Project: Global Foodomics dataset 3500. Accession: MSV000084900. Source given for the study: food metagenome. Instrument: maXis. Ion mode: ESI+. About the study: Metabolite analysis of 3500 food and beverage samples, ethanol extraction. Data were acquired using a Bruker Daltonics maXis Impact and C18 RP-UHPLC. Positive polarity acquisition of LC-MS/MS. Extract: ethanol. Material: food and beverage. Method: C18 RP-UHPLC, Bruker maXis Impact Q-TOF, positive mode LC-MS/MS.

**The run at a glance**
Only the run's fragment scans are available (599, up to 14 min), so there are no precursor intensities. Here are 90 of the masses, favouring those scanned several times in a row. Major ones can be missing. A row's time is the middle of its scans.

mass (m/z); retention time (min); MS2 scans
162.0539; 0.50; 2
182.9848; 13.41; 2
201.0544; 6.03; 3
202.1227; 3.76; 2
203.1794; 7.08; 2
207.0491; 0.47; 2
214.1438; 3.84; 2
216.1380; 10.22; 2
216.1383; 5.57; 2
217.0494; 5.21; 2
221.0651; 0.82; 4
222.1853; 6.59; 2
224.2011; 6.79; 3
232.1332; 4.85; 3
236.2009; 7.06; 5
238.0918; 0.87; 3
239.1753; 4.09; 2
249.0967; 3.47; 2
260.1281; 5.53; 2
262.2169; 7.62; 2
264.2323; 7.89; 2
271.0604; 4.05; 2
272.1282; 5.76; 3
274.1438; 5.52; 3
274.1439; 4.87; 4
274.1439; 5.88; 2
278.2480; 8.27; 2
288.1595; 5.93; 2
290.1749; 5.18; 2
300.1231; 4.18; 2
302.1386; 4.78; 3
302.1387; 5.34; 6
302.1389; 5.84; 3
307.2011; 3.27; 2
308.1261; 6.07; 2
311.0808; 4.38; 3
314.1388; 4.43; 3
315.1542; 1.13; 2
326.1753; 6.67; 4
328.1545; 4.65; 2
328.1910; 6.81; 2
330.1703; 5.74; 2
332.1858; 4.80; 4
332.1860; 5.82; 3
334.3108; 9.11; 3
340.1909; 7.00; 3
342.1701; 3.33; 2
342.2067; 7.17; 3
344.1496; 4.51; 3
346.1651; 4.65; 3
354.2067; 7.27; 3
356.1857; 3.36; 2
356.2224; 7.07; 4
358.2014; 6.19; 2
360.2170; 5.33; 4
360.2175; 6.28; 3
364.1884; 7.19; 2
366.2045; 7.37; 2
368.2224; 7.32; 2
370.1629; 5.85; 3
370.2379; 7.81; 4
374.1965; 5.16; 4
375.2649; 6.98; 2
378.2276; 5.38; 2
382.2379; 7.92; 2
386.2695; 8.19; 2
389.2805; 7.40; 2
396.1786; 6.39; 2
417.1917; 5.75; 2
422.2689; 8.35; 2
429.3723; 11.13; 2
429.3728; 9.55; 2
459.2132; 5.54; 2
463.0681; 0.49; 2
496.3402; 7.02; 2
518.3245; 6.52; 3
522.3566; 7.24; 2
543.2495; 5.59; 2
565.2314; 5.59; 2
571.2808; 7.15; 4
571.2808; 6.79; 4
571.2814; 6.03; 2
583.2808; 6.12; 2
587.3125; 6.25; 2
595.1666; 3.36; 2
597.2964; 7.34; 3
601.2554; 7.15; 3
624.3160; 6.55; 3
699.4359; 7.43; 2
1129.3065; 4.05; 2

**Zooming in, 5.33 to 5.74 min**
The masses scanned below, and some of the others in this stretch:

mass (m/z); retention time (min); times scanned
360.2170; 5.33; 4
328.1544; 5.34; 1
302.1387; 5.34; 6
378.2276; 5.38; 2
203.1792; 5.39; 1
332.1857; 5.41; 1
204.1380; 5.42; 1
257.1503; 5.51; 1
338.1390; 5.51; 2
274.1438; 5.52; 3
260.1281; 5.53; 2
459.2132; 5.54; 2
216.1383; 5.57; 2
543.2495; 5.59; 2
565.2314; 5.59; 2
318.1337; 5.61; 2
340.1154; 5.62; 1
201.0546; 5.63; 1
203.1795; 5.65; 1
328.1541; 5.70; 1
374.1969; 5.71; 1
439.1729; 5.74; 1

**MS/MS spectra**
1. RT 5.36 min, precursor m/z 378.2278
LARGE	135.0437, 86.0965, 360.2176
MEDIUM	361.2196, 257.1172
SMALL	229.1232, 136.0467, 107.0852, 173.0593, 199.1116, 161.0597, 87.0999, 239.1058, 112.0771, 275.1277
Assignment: Peaks explained: 360.2176 C21H30NO4+, 199.1116 C14H15O+, 173.0593 C11H9O2+, 107.0852 C8H11+, 86.0965 C5H12N+. Ion C21H32NO5+, likely [M+H]+ of C21H31NO5; structure open. Confidence 0.99.
Structure candidates for C21H31NO5 [M+H]+, most likely first:
  O=C(CCCCCCC(O)C(O)c1ccc2c(c1)OCO2)N1CCCCC1 (in silico): 0.19
  something else: 0.81

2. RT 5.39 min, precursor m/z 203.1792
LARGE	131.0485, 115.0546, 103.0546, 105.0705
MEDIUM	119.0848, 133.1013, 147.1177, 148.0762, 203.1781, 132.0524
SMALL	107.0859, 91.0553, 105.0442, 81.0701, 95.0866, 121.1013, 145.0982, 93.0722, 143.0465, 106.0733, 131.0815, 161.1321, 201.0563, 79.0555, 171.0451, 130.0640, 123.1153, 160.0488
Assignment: The ion is C15H23+. This scan alone may not settle the call. Some main peaks are unassigned, so the spectrum may be mixed.

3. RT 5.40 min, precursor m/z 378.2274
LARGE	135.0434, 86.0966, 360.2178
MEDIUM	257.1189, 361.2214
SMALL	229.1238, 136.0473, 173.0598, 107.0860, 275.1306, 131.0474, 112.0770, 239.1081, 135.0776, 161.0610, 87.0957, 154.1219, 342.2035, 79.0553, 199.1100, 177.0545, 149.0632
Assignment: Assigned product ions: 360.2178 C21H30NO4+, 173.0598 C11H9O2+, 107.0860 C8H11+, 86.0966 C5H12N+. Ion C21H32NO5+, likely [M+H]+ of C21H31NO5; structure open. Confidence 0.99.
Structure candidates for C21H31NO5 [M+H]+, most likely first:
  O=C(CCCCCCC(O)C(O)c1ccc2c(c1)OCO2)N1CCCCC1 (in silico): 0.19
  something else: 0.81

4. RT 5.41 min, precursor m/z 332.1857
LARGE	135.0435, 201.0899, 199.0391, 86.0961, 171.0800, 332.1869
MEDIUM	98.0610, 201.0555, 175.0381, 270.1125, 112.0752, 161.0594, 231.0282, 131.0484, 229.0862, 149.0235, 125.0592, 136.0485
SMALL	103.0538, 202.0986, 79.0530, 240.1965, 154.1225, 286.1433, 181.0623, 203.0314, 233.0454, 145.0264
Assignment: Assigned ions: 201.0899 C13H13O2+, 171.0800 C12H11O+, 86.0961 C5H12N+. The ion is C19H26NO4+. Confidence 0.98.

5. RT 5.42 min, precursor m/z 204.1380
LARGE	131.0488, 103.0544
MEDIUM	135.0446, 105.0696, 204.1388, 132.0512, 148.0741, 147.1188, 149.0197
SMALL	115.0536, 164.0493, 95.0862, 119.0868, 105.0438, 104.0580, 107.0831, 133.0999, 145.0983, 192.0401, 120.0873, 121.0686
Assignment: Ion formula probably C13H18NO+. This spectrum alone may not be enough to confirm it. Confidence 0.76.

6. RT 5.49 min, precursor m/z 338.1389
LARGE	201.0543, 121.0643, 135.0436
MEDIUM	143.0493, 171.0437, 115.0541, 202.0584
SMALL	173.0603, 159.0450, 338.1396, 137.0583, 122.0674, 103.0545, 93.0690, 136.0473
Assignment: Fragments: 201.0543 C12H9O3+, 171.0437 C11H7O2+, 143.0493 C10H7O+, 121.0643 C8H9O+. The ion is C20H20NO4+. Confidence 1.00. Likely class: Benzodioxoles.

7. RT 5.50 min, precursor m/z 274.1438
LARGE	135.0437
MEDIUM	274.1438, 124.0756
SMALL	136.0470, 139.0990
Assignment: The ion is C16H20NO3+. Confidence 1.00. Likely class: Benzodioxoles.

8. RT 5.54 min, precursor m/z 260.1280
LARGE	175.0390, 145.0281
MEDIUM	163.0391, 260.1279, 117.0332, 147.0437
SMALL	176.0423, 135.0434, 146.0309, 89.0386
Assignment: Assigned ions: 175.0390 C10H7O3+, 163.0391 C9H7O3+, 145.0281 C9H5O2+. [M+H]+ of Ilepcimide (C15H17NO3); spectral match. O=C(C=Cc1ccc2c(c1)OCO2)N1CCCCC1

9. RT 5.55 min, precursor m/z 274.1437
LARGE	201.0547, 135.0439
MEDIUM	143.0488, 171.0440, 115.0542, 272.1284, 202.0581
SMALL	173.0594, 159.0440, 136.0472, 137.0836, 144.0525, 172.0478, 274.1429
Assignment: Assigned ions: 201.0547 C12H9O3+, 173.0594 C11H9O2+, 171.0440 C11H7O2+, 159.0440 C10H7O2+, 143.0488 C10H7O+, 115.0542 C9H7+. Piperlonguminine, C16H19NO3, [M+H]+, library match (level 2). SMILES CC(C)CNC(=O)C=CC=Cc1ccc2c(c1)OCO2

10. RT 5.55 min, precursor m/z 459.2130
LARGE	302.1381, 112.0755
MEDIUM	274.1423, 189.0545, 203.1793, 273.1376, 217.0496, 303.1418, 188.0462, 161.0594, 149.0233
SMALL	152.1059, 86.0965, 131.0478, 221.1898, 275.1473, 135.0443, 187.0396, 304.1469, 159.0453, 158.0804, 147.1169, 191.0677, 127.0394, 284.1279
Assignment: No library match. No formula scored well. Small ions: 112.0755 C6H10NO+, 86.0965 C5H12N+.

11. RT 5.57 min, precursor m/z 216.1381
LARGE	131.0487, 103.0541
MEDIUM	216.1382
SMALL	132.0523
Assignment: Fragment formulas: 131.0487 C9H7O+, 103.0541 C8H7+. The ion is C14H18NO+. Confidence 1.00. Likely class: Cinnamic acids and derivatives.

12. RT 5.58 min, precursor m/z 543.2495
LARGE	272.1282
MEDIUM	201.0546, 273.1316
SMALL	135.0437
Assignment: The ion is C32H35N2O6+. Confidence 1.00. Likely class: Benzodioxoles.

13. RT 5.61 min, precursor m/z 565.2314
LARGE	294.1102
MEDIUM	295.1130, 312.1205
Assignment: Peaks explained: 312.1205 C16H19NNaO4+, 294.1102 C16H17NNaO3+. Ion formula probably C32H34N2NaO6+. Confidence 0.88.

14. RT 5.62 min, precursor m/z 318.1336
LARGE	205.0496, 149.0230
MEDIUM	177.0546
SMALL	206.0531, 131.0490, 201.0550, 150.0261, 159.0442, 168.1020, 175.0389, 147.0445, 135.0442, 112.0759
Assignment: The ion is C17H20NO5+. Confidence 1.00.

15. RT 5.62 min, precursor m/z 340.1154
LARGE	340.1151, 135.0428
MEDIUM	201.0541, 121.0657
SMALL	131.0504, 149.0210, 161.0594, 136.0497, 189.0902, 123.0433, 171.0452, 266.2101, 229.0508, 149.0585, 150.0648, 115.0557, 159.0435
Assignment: The ion is C17H19NNaO5+. This ion alone may not settle the call.

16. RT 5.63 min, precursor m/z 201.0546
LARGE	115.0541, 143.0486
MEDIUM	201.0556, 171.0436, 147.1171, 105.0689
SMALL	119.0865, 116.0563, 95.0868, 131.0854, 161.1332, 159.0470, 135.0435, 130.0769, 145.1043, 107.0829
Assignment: The ion is C12H9O3+. This ion alone may not settle the call. Confidence 0.96.

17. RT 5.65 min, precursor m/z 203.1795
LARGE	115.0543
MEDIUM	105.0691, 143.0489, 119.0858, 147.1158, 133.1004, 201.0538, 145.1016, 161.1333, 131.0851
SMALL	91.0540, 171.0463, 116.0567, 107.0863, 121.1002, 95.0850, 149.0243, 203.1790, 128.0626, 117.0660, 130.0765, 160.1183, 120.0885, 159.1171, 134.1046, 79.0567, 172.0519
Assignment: Assigned product ions: 119.0858 C9H11+, 105.0691 C8H9+. The ion is C15H23+. Some main peaks are unassigned, so the spectrum may be mixed.

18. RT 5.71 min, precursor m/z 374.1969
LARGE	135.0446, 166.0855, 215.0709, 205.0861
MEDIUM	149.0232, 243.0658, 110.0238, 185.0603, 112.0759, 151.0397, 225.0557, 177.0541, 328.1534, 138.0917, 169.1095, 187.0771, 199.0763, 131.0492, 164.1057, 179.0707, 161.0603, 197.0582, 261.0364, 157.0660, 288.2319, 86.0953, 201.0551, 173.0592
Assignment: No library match. No formula scored well. Precursor loses C2H6O to 328.1534. Small ions: 138.0917 C8H12NO+, 112.0759 C6H10NO+, 110.0238 C5H4NO2+.

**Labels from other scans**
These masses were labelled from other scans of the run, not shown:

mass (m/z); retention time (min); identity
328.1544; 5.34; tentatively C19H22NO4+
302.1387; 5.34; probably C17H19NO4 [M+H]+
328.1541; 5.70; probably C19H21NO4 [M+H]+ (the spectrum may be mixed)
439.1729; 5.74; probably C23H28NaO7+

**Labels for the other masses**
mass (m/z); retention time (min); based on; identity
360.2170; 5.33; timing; probably [M+H-H2O]+ of the molecule that gives 378.2276 (C21H31NO5)
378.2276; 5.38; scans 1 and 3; probably C21H31NO5 [M+H]+
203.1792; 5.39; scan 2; probably C15H23+ (the spectrum may be mixed)
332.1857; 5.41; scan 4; C19H26NO4+
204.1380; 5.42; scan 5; tentatively C13H18NO+
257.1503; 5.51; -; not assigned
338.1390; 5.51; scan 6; C20H20NO4+
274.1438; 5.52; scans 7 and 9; putatively Piperlonguminine, C16H19NO3 [M+H]+
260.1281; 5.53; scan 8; putatively Ilepcimide, C15H17NO3 [M+H]+
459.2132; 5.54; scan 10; not assigned
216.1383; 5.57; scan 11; C14H18NO+
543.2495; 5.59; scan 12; C32H35N2O6+
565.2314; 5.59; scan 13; tentatively C32H34N2NaO6+
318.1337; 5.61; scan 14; C17H20NO5+
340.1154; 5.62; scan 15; probably C17H19NNaO5+
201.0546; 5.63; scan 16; probably C12H9O3+
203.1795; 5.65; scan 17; probably C15H23+ (the spectrum may be mixed)
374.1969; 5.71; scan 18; not assigned

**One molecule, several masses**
- At 5.38 min, 2 masses probably come from one molecule, C21H31NO5: 378.2276 [M+H]+ and 360.2170 [M+H-H2O]+.